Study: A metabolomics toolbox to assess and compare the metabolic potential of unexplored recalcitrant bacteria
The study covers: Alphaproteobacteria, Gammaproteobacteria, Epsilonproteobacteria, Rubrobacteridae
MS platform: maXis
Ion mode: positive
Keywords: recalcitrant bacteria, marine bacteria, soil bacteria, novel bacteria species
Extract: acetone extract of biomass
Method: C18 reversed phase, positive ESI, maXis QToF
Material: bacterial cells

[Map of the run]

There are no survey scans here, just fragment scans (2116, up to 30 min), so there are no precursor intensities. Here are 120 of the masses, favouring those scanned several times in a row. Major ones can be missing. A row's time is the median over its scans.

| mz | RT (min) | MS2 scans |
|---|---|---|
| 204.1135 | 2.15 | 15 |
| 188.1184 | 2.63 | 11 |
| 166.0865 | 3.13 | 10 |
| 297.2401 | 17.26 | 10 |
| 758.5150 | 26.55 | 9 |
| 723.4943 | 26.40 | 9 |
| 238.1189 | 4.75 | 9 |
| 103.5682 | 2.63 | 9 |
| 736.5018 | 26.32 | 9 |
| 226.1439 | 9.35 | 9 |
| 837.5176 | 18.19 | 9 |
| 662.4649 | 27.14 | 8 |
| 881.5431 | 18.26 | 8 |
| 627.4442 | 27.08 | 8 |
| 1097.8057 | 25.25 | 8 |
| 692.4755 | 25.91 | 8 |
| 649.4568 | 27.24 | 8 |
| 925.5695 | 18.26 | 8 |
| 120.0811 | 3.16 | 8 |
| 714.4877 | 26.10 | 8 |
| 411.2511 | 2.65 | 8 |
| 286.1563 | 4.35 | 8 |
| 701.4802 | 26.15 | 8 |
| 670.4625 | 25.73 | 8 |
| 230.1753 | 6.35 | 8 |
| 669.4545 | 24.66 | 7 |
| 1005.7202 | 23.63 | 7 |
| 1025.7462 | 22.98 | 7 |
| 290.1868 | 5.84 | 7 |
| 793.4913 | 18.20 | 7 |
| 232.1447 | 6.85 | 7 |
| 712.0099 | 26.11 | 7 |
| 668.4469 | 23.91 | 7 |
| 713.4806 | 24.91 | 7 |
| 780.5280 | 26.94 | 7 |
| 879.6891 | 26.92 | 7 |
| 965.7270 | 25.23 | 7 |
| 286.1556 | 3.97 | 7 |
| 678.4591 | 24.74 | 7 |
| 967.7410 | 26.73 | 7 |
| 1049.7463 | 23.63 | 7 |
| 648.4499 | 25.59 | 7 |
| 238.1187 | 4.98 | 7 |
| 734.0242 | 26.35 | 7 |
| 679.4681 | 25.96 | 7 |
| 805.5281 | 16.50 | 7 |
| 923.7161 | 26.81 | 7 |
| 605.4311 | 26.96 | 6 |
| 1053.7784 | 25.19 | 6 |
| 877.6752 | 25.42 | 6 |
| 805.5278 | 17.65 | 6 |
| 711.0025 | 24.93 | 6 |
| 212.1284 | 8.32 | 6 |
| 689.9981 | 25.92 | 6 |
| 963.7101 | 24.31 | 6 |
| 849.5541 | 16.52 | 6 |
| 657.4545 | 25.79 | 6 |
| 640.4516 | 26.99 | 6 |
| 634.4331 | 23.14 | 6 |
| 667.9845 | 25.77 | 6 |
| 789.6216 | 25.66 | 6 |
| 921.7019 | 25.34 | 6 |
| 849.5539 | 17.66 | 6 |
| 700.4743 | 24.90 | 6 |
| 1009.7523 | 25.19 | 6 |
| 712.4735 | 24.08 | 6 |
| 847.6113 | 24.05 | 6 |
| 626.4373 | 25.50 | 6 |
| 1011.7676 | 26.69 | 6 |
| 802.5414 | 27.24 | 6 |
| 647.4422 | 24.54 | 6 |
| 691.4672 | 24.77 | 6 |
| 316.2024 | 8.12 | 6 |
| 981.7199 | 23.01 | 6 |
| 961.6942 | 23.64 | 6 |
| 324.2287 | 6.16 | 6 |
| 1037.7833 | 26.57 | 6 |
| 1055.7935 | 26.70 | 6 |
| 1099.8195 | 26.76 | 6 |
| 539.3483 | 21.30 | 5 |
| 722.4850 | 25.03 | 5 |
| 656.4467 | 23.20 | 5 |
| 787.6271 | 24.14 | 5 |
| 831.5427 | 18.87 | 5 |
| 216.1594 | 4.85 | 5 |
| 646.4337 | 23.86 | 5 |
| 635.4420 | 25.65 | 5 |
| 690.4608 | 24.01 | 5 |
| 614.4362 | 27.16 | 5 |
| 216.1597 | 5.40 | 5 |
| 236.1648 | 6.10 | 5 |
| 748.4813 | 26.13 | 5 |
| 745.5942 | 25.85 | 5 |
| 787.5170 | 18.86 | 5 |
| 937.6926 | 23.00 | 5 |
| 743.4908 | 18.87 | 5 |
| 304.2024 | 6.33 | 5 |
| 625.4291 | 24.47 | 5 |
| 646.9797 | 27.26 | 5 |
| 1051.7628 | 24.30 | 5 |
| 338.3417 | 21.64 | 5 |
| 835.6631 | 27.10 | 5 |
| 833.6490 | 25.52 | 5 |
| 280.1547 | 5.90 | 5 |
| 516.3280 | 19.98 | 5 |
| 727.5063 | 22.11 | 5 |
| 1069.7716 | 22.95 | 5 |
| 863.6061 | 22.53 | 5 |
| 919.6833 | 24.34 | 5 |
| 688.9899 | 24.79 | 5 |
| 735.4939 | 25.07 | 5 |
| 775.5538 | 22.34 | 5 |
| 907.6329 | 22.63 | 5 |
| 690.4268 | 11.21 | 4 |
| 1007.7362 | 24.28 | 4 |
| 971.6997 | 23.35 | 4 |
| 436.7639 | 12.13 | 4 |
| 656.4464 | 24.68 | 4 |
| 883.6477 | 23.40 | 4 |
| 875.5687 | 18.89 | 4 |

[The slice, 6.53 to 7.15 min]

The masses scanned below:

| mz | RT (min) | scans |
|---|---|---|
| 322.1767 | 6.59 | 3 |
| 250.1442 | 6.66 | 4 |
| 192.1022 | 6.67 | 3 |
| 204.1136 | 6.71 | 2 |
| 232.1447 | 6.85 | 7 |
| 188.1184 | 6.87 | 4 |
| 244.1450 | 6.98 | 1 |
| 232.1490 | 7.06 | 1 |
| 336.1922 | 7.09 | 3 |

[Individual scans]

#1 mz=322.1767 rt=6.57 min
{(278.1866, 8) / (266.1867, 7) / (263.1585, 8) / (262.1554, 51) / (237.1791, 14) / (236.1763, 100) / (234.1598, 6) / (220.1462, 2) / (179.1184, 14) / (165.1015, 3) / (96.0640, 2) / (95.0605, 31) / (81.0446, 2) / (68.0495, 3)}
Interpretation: Ion formula probably C16H24N3O4+.
Peak assignments:
- m/z 95.0605 C5H7N2+
- m/z 179.1184 C10H15N2O+ (loss of C6H9NO3)
- m/z 234.1598 C13H20N3O+ (loss of C3H4O3)
- m/z 236.1763 C13H22N3O+ (loss of C3H2O3)
- m/z 262.1554 C14H20N3O2+ (loss of C2H4O2)
- m/z 266.1867 C14H24N3O2+ (loss of C2O2)
- m/z 278.1866 C15H24N3O2+ (loss of CO2)

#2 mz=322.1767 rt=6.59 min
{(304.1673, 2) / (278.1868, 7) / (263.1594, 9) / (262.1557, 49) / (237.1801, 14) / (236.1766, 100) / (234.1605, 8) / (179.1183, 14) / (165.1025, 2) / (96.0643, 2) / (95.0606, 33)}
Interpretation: Ion formula probably C16H24N3O4+.
Peak assignments:
- m/z 95.0606 C5H7N2+
- m/z 179.1183 C10H15N2O+ (loss of C6H9NO3)
- m/z 234.1605 C13H20N3O+ (loss of C3H4O3)
- m/z 236.1766 C13H22N3O+ (loss of C3H2O3)
- m/z 262.1557 C14H20N3O2+ (loss of C2H4O2)
- m/z 278.1868 C15H24N3O2+ (loss of CO2)

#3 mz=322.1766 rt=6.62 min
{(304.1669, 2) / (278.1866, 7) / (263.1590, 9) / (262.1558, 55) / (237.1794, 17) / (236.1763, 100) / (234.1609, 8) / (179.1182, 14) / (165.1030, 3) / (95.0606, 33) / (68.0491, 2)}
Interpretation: Ion formula probably C16H24N3O4+.
Peak assignments:
- m/z 95.0606 C5H7N2+
- m/z 179.1182 C10H15N2O+ (loss of C6H9NO3)
- m/z 234.1609 C13H20N3O+ (loss of C3H4O3)
- m/z 236.1763 C13H22N3O+ (loss of C3H2O3)
- m/z 262.1558 C14H20N3O2+ (loss of C2H4O2)
- m/z 278.1866 C15H24N3O2+ (loss of CO2)

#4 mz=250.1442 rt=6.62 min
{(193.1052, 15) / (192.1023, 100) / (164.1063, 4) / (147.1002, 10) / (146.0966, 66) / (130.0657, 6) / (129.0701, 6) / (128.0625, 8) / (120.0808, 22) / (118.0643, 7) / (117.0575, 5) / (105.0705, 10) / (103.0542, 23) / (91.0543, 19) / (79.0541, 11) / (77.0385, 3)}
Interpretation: Composition C14H20NO3+; not identified further. Class: Carboxylic acids and derivatives.
Peak assignments:
- m/z 79.0541 C6H7+ (loss of C8H13NO3)
- m/z 91.0543 C7H7+ (loss of C7H13NO3)
- m/z 103.0542 C8H7+ (loss of C6H13NO3)
- m/z 105.0705 C8H9+ (loss of C6H11NO3)
- m/z 118.0643 C8H8N+ (loss of C6H12O3)
- m/z 120.0808 C8H10N+ (loss of C6H10O3)
- m/z 129.0701 C10H9+ (loss of C4H11NO3)
- m/z 130.0657 C9H8N+ (loss of C5H12O3)
- m/z 146.0966 C10H12N+ (loss of C4H8O3)
- m/z 192.1023 C11H14NO2+ (loss of C3H6O)

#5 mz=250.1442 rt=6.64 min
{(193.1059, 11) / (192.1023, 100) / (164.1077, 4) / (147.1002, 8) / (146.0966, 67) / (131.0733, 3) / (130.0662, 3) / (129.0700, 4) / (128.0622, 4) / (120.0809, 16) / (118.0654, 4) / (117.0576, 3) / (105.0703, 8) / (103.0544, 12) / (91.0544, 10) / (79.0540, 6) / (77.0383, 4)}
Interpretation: Composition C14H20NO3+; not identified further. Class: Carboxylic acids and derivatives.
Peak assignments:
- m/z 79.0540 C6H7+ (loss of C8H13NO3)
- m/z 91.0544 C7H7+ (loss of C7H13NO3)
- m/z 103.0544 C8H7+ (loss of C6H13NO3)
- m/z 105.0703 C8H9+ (loss of C6H11NO3)
- m/z 118.0654 C8H8N+ (loss of C6H12O3)
- m/z 120.0809 C8H10N+ (loss of C6H10O3)
- m/z 146.0966 C10H12N+ (loss of C4H8O3)
- m/z 164.1077 C10H14NO+ (loss of C4H6O2)
- m/z 192.1023 C11H14NO2+ (loss of C3H6O)

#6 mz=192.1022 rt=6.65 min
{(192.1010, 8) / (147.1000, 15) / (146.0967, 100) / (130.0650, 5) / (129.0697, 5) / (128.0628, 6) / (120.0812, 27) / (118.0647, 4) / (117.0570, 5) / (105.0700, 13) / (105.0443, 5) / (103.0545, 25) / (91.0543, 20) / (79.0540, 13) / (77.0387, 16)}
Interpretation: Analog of 2-Hydroxy-N-phenylpropanamide (CC(O)C(=O)Nc1ccccc1); mass difference +26.0157, +C2H2. That gives C11H13NO2 ([M+H]+). Probably C2H2 more (two carbons and a double bond); the site is not known. Treat the relationship as a lead only.
Peak assignments:
- m/z 77.0387 C6H5+ (loss of C5H9NO2)
- m/z 79.0540 C6H7+ (loss of C5H7NO2)
- m/z 91.0543 C7H7+ (loss of C4H7NO2)
- m/z 103.0545 C8H7+ (loss of C3H7NO2)
- m/z 105.0700 C8H9+ (loss of C3H5NO2)
- m/z 118.0647 C8H8N+ (loss of C3H6O2)
- m/z 120.0812 C8H10N+ (loss of C3H4O2)
- m/z 129.0697 C10H9+ (loss of CH5NO2)
- m/z 146.0967 C10H12N+ (loss of CH2O2)
- m/z 192.1010 precursor

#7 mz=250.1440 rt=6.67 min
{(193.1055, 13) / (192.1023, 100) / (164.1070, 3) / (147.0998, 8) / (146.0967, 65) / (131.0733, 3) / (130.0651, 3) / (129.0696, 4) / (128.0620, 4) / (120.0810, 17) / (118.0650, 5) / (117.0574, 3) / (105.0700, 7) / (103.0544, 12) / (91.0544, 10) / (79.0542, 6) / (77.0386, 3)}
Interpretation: Composition C14H20NO3+; not identified further. Class: Carboxylic acids and derivatives.
Peak assignments:
- m/z 79.0542 C6H7+ (loss of C8H13NO3)
- m/z 91.0544 C7H7+ (loss of C7H13NO3)
- m/z 103.0544 C8H7+ (loss of C6H13NO3)
- m/z 105.0700 C8H9+ (loss of C6H11NO3)
- m/z 118.0650 C8H8N+ (loss of C6H12O3)
- m/z 120.0810 C8H10N+ (loss of C6H10O3)
- m/z 129.0696 C10H9+ (loss of C4H11NO3)
- m/z 146.0967 C10H12N+ (loss of C4H8O3)
- m/z 192.1023 C11H14NO2+ (loss of C3H6O)

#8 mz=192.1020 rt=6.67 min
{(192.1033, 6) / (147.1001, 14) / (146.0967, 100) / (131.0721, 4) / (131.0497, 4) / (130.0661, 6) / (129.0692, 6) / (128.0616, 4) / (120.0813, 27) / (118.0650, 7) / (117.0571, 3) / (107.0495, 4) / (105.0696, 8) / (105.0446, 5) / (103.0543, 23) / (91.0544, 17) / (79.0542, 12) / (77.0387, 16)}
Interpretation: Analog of 2-Hydroxy-N-phenylpropanamide (CC(O)C(=O)Nc1ccccc1); mass difference +26.0157, +C2H2. Formula C11H13NO2, [M+H]+. The scaffold is a hypothesis.
Peak assignments:
- m/z 77.0387 C6H5+ (loss of C5H9NO2)
- m/z 79.0542 C6H7+ (loss of C5H7NO2)
- m/z 91.0544 C7H7+ (loss of C4H7NO2)
- m/z 103.0543 C8H7+ (loss of C3H7NO2)
- m/z 105.0696 C8H9+ (loss of C3H5NO2)
- m/z 118.0650 C8H8N+ (loss of C3H6O2)
- m/z 120.0813 C8H10N+ (loss of C3H4O2)
- m/z 129.0692 C10H9+ (loss of CH5NO2)
- m/z 146.0967 C10H12N+ (loss of CH2O2)
- m/z 192.1033 precursor

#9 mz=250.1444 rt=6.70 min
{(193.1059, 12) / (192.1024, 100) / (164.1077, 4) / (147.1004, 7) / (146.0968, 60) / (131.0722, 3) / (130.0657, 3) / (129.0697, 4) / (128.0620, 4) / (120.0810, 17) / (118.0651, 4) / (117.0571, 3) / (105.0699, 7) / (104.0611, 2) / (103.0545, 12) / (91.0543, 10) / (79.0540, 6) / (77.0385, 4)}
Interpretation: Composition C14H20NO3+; not identified further. Class: Carboxylic acids and derivatives.
Peak assignments:
- m/z 79.0540 C6H7+ (loss of C8H13NO3)
- m/z 91.0543 C7H7+ (loss of C7H13NO3)
- m/z 103.0545 C8H7+ (loss of C6H13NO3)
- m/z 105.0699 C8H9+ (loss of C6H11NO3)
- m/z 120.0810 C8H10N+ (loss of C6H10O3)
- m/z 129.0697 C10H9+ (loss of C4H11NO3)
- m/z 146.0968 C10H12N+ (loss of C4H8O3)
- m/z 192.1024 C11H14NO2+ (loss of C3H6O)

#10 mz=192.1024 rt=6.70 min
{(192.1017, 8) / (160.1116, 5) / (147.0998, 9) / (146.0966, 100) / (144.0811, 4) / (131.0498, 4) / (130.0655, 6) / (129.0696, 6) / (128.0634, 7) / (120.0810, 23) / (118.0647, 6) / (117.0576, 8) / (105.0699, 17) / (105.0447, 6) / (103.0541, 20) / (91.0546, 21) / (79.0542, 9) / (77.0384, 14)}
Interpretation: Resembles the [M+H]+ spectrum of 2-Hydroxy-N-phenylpropanamide (CC(O)C(=O)Nc1ccccc1, m/z 166.0863); the precursor differs by +C2H2. Formula C11H13NO2, [M+H]+. The link is tentative.
Peak assignments:
- m/z 77.0384 C6H5+ (loss of C5H9NO2)
- m/z 79.0542 C6H7+ (loss of C5H7NO2)
- m/z 91.0546 C7H7+ (loss of C4H7NO2)
- m/z 103.0541 C8H7+ (loss of C3H7NO2)
- m/z 105.0699 C8H9+ (loss of C3H5NO2)
- m/z 118.0647 C8H8N+ (loss of C3H6O2)
- m/z 120.0810 C8H10N+ (loss of C3H4O2)
- m/z 129.0696 C10H9+ (loss of CH5NO2)
- m/z 144.0811 C10H10N+ (loss of CH4O2)
- m/z 146.0966 C10H12N+ (loss of CH2O2)
- m/z 192.1017 precursor

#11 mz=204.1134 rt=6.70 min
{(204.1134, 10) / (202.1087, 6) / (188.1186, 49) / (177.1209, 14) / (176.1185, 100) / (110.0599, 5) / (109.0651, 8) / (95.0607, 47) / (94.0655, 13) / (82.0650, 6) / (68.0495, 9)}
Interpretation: Likely formula C11H13N3O ([M+H]+, ion C11H14N3O+).
Peak assignments:
- m/z 68.0495 C4H6N+ (loss of C7H8N2O)
- m/z 82.0650 C5H8N+ (loss of C6H6N2O)
- m/z 94.0655 C6H8N+ (loss of C5H6N2O)
- m/z 95.0607 C5H7N2+ (loss of C6H7NO)
- m/z 109.0651 C7H9O+ (loss of C4H5N3)
- m/z 110.0599 C6H8NO+ (loss of C5H6N2)
- m/z 176.1185 C10H14N3+ (loss of CO)

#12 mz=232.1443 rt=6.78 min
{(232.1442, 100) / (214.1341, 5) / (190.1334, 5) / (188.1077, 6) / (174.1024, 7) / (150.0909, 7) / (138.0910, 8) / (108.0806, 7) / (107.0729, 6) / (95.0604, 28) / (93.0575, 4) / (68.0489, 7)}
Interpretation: Likely formula C13H17N3O ([M+H]+, ion C13H18N3O+).
Peak assignments:
- m/z 68.0489 C4H6N+ (loss of C9H12N2O)
- m/z 93.0575 C6H7N+•
- m/z 95.0604 C5H7N2+ (loss of C8H11NO)
- m/z 107.0729 C7H9N+•
- m/z 108.0806 C7H10N+ (loss of C6H8N2O)
- m/z 138.0910 C8H12NO+ (loss of C5H6N2)
- m/z 150.0909 C9H12NO+ (loss of C4H6N2)
- m/z 174.1024 C10H12N3+ (loss of C3H6O)
- m/z 188.1077 C12H14NO+ (loss of CH4N2)
- m/z 190.1334 C11H16N3+ (loss of C2H2O)
- m/z 214.1341 C13H16N3+ (loss of H2O)
- m/z 232.1442 precursor

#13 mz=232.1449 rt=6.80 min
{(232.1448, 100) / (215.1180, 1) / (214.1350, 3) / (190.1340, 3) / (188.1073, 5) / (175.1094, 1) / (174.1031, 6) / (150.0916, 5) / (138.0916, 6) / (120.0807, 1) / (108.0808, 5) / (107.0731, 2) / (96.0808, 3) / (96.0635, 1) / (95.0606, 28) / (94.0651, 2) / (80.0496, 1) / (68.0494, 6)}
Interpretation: Likely formula C13H17N3O ([M+H]+, ion C13H18N3O+).
Peak assignments:
- m/z 68.0494 C4H6N+ (loss of C9H12N2O)
- m/z 80.0496 C5H6N+ (loss of C8H12N2O)
- m/z 94.0651 C6H8N+ (loss of C7H10N2O)
- m/z 95.0606 C5H7N2+ (loss of C8H11NO)
- m/z 96.0808 C6H10N+ (loss of C7H8N2O)
- m/z 108.0808 C7H10N+ (loss of C6H8N2O)
- m/z 138.0916 C8H12NO+ (loss of C5H6N2)
- m/z 150.0916 C9H12NO+ (loss of C4H6N2)
- m/z 174.1031 C10H12N3+ (loss of C3H6O)
- m/z 188.1073 C12H14NO+ (loss of CH4N2)
- m/z 190.1340 C11H16N3+ (loss of C2H2O)
- m/z 214.1350 C13H16N3+ (loss of H2O)
- m/z 215.1180 C13H15N2O+ (loss of NH3)
- m/z 232.1448 precursor

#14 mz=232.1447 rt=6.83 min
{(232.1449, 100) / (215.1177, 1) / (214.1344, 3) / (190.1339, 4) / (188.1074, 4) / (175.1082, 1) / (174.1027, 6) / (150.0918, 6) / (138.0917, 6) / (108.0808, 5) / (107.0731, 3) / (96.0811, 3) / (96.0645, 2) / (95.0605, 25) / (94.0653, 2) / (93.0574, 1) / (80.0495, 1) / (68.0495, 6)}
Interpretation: Likely formula C13H17N3O ([M+H]+, ion C13H18N3O+).
Peak assignments:
- m/z 68.0495 C4H6N+ (loss of C9H12N2O)
- m/z 80.0495 C5H6N+ (loss of C8H12N2O)
- m/z 94.0653 C6H8N+ (loss of C7H10N2O)
- m/z 95.0605 C5H7N2+ (loss of C8H11NO)
- m/z 96.0811 C6H10N+ (loss of C7H8N2O)
- m/z 108.0808 C7H10N+ (loss of C6H8N2O)
- m/z 138.0917 C8H12NO+ (loss of C5H6N2)
- m/z 150.0918 C9H12NO+ (loss of C4H6N2)
- m/z 174.1027 C10H12N3+ (loss of C3H6O)
- m/z 188.1074 C12H14NO+ (loss of CH4N2)
- m/z 190.1339 C11H16N3+ (loss of C2H2O)
- m/z 214.1344 C13H16N3+ (loss of H2O)
- m/z 215.1177 C13H15N2O+ (loss of NH3)
- m/z 232.1449 precursor

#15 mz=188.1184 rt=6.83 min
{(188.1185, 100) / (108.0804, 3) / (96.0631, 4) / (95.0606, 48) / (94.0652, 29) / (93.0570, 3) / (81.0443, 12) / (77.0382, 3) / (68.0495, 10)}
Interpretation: Composition C11H14N3+; not identified further.
Peak assignments:
- m/z 68.0495 C4H6N+ (loss of C7H8N2)
- m/z 77.0382 C6H5+ (loss of C5H9N3)
- m/z 81.0443 C4H5N2+ (loss of C7H9N)
- m/z 94.0652 C6H8N+ (loss of C5H6N2)
- m/z 95.0606 C5H7N2+ (loss of C6H7N)
- m/z 108.0804 C7H10N+ (loss of C4H4N2)
- m/z 188.1185 precursor

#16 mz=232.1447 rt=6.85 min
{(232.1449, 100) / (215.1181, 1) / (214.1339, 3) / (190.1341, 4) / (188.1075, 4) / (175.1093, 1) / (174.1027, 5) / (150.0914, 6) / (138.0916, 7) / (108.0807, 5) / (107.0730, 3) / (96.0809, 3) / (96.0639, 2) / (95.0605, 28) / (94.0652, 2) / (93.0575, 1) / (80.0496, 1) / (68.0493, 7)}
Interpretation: Likely formula C13H17N3O ([M+H]+, ion C13H18N3O+).
Peak assignments:
- m/z 68.0493 C4H6N+ (loss of C9H12N2O)
- m/z 94.0652 C6H8N+ (loss of C7H10N2O)
- m/z 95.0605 C5H7N2+ (loss of C8H11NO)
- m/z 96.0809 C6H10N+ (loss of C7H8N2O)
- m/z 108.0807 C7H10N+ (loss of C6H8N2O)
- m/z 138.0916 C8H12NO+ (loss of C5H6N2)
- m/z 150.0914 C9H12NO+ (loss of C4H6N2)
- m/z 174.1027 C10H12N3+ (loss of C3H6O)
- m/z 188.1075 C12H14NO+ (loss of CH4N2)
- m/z 190.1341 C11H16N3+ (loss of C2H2O)
- m/z 214.1339 C13H16N3+ (loss of H2O)
- m/z 215.1181 C13H15N2O+ (loss of NH3)
- m/z 232.1449 precursor

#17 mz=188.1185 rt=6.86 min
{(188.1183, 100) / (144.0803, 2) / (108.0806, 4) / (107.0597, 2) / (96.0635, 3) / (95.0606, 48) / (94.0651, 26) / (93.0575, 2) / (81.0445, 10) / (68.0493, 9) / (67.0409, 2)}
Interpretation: Composition C11H14N3+; not identified further.
Peak assignments:
- m/z 68.0493 C4H6N+ (loss of C7H8N2)
- m/z 81.0445 C4H5N2+ (loss of C7H9N)
- m/z 94.0651 C6H8N+ (loss of C5H6N2)
- m/z 95.0606 C5H7N2+ (loss of C6H7N)
- m/z 107.0597 C6H7N2+ (loss of C5H7N)
- m/z 108.0806 C7H10N+ (loss of C4H4N2)
- m/z 188.1183 precursor

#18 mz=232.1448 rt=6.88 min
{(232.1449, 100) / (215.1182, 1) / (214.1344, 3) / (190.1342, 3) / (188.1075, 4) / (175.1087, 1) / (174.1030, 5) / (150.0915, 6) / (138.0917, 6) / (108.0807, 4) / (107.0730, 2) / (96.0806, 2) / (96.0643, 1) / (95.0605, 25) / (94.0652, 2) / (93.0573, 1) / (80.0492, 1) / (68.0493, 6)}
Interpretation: Likely formula C13H17N3O ([M+H]+, ion C13H18N3O+).
Peak assignments:
- m/z 68.0493 C4H6N+ (loss of C9H12N2O)
- m/z 80.0492 C5H6N+ (loss of C8H12N2O)
- m/z 94.0652 C6H8N+ (loss of C7H10N2O)
- m/z 95.0605 C5H7N2+ (loss of C8H11NO)
- m/z 96.0806 C6H10N+ (loss of C7H8N2O)
- m/z 108.0807 C7H10N+ (loss of C6H8N2O)
- m/z 138.0917 C8H12NO+ (loss of C5H6N2)
- m/z 150.0915 C9H12NO+ (loss of C4H6N2)
- m/z 174.1030 C10H12N3+ (loss of C3H6O)
- m/z 188.1075 C12H14NO+ (loss of CH4N2)
- m/z 190.1342 C11H16N3+ (loss of C2H2O)
- m/z 214.1344 C13H16N3+ (loss of H2O)
- m/z 215.1182 C13H15N2O+ (loss of NH3)
- m/z 232.1449 precursor

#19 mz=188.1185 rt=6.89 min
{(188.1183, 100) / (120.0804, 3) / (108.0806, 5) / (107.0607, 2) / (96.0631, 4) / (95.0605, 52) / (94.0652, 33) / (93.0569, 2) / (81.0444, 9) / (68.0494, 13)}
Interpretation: Composition C11H14N3+; not identified further.
Peak assignments:
- m/z 68.0494 C4H6N+ (loss of C7H8N2)
- m/z 81.0444 C4H5N2+ (loss of C7H9N)
- m/z 94.0652 C6H8N+ (loss of C5H6N2)
- m/z 95.0605 C5H7N2+ (loss of C6H7N)
- m/z 108.0806 C7H10N+ (loss of C4H4N2)
- m/z 120.0804 C8H10N+ (loss of C3H4N2)
- m/z 188.1183 precursor

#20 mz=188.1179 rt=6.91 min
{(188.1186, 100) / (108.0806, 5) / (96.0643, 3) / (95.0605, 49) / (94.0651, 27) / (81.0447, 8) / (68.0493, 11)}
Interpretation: Composition C11H14N3+; not identified further.
Peak assignments:
- m/z 68.0493 C4H6N+ (loss of C7H8N2)
- m/z 81.0447 C4H5N2+ (loss of C7H9N)
- m/z 94.0651 C6H8N+ (loss of C5H6N2)
- m/z 95.0605 C5H7N2+ (loss of C6H7N)
- m/z 108.0806 C7H10N+ (loss of C4H4N2)
- m/z 188.1186 precursor

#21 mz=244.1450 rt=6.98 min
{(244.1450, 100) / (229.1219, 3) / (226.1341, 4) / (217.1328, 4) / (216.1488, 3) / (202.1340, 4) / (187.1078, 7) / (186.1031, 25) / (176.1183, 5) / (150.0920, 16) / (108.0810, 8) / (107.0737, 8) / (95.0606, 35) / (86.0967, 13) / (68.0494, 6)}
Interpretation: Ion formula probably C14H18N3O+.
Peak assignments:
- m/z 68.0494 C4H6N+ (loss of C10H12N2O)
- m/z 86.0967 C5H12N+ (loss of C9H6N2O)
- m/z 95.0606 C5H7N2+ (loss of C9H11NO)
- m/z 107.0737 C7H9N+•
- m/z 108.0810 C7H10N+ (loss of C7H8N2O)
- m/z 150.0920 C9H12NO+ (loss of C5H6N2)
- m/z 176.1183 C10H14N3+ (loss of C4H4O)
- m/z 186.1031 C11H12N3+ (loss of C3H6O)
- m/z 202.1340 C12H16N3+ (loss of C2H2O)
- m/z 216.1488 C13H18N3+ (loss of CO)
- m/z 217.1328 C13H17N2O+ (loss of HCN)
- m/z 226.1341 C14H16N3+ (loss of H2O)
- m/z 244.1450 precursor

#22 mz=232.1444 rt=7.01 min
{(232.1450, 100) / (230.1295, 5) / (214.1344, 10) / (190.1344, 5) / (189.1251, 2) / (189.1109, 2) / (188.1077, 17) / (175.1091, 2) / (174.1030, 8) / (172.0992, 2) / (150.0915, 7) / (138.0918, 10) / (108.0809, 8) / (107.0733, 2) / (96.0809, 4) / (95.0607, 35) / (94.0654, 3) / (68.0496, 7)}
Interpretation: Likely formula C13H17N3O ([M+H]+, ion C13H18N3O+).
Peak assignments:
- m/z 68.0496 C4H6N+ (loss of C9H12N2O)
- m/z 94.0654 C6H8N+ (loss of C7H10N2O)
- m/z 95.0607 C5H7N2+ (loss of C8H11NO)
- m/z 96.0809 C6H10N+ (loss of C7H8N2O)
- m/z 108.0809 C7H10N+ (loss of C6H8N2O)
- m/z 138.0918 C8H12NO+ (loss of C5H6N2)
- m/z 150.0915 C9H12NO+ (loss of C4H6N2)
- m/z 174.1030 C10H12N3+ (loss of C3H6O)
- m/z 188.1077 C12H14NO+ (loss of CH4N2)
- m/z 190.1344 C11H16N3+ (loss of C2H2O)
- m/z 214.1344 C13H16N3+ (loss of H2O)
- m/z 232.1450 precursor

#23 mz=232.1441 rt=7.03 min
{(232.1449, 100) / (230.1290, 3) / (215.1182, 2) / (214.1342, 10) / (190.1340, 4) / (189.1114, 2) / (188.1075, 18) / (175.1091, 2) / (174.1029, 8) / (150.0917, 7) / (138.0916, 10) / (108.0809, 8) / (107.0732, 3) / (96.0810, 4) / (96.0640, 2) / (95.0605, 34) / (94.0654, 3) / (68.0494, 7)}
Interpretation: Likely formula C13H17N3O ([M+H]+, ion C13H18N3O+).
Peak assignments:
- m/z 68.0494 C4H6N+ (loss of C9H12N2O)
- m/z 94.0654 C6H8N+ (loss of C7H10N2O)
- m/z 95.0605 C5H7N2+ (loss of C8H11NO)
- m/z 96.0810 C6H10N+ (loss of C7H8N2O)
- m/z 108.0809 C7H10N+ (loss of C6H8N2O)
- m/z 138.0916 C8H12NO+ (loss of C5H6N2)
- m/z 150.0917 C9H12NO+ (loss of C4H6N2)
- m/z 174.1029 C10H12N3+ (loss of C3H6O)
- m/z 188.1075 C12H14NO+ (loss of CH4N2)
- m/z 190.1340 C11H16N3+ (loss of C2H2O)
- m/z 214.1342 C13H16N3+ (loss of H2O)
- m/z 215.1182 C13H15N2O+ (loss of NH3)
- m/z 232.1449 precursor

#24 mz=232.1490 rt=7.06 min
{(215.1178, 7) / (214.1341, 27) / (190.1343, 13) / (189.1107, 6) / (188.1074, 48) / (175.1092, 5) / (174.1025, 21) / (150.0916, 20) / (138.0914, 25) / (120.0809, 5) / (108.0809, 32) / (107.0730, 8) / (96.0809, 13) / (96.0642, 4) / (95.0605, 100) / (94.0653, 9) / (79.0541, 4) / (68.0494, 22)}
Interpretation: Fragments with one fitting formula: 96.0809 C6H10N+, 68.0494 C4H6N+. No formula scored well. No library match.

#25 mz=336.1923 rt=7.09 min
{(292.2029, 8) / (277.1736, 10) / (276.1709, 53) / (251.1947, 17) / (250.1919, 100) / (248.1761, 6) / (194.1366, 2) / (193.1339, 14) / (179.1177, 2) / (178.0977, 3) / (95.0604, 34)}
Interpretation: Ion formula probably C17H26N3O4+.
Peak assignments:
- m/z 95.0604 C5H7N2+
- m/z 193.1339 C11H17N2O+ (loss of C6H9NO3)
- m/z 248.1761 C14H22N3O+ (loss of C3H4O3)
- m/z 250.1919 C14H24N3O+ (loss of C3H2O3)
- m/z 276.1709 C15H22N3O2+ (loss of C2H4O2)
- m/z 292.2029 C16H26N3O2+ (loss of CO2)

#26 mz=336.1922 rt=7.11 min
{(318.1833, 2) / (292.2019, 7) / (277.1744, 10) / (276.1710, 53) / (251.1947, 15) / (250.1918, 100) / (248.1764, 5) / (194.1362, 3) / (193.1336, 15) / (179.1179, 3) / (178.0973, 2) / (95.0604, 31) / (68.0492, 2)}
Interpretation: Ion formula probably C17H26N3O4+.
Peak assignments:
- m/z 95.0604 C5H7N2+
- m/z 193.1336 C11H17N2O+ (loss of C6H9NO3)
- m/z 248.1764 C14H22N3O+ (loss of C3H4O3)
- m/z 250.1918 C14H24N3O+ (loss of C3H2O3)
- m/z 276.1710 C15H22N3O2+ (loss of C2H4O2)
- m/z 292.2019 C16H26N3O2+ (loss of CO2)

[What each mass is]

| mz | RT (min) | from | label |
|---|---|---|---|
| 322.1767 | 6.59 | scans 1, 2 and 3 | tentatively C16H24N3O4+ |
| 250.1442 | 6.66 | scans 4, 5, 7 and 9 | C14H20NO3+ |
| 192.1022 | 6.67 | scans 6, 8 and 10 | probably C11H13NO2 [M+H]+ |
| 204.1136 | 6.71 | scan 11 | probably C11H13N3O [M+H]+ |
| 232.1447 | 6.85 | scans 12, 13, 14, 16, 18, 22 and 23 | probably C13H17N3O [M+H]+ |
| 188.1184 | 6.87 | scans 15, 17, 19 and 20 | C11H14N3+ |
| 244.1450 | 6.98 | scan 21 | tentatively C14H18N3O+ |
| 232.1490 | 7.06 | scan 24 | unlabelled |
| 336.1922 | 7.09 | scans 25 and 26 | tentatively C17H26N3O4+ |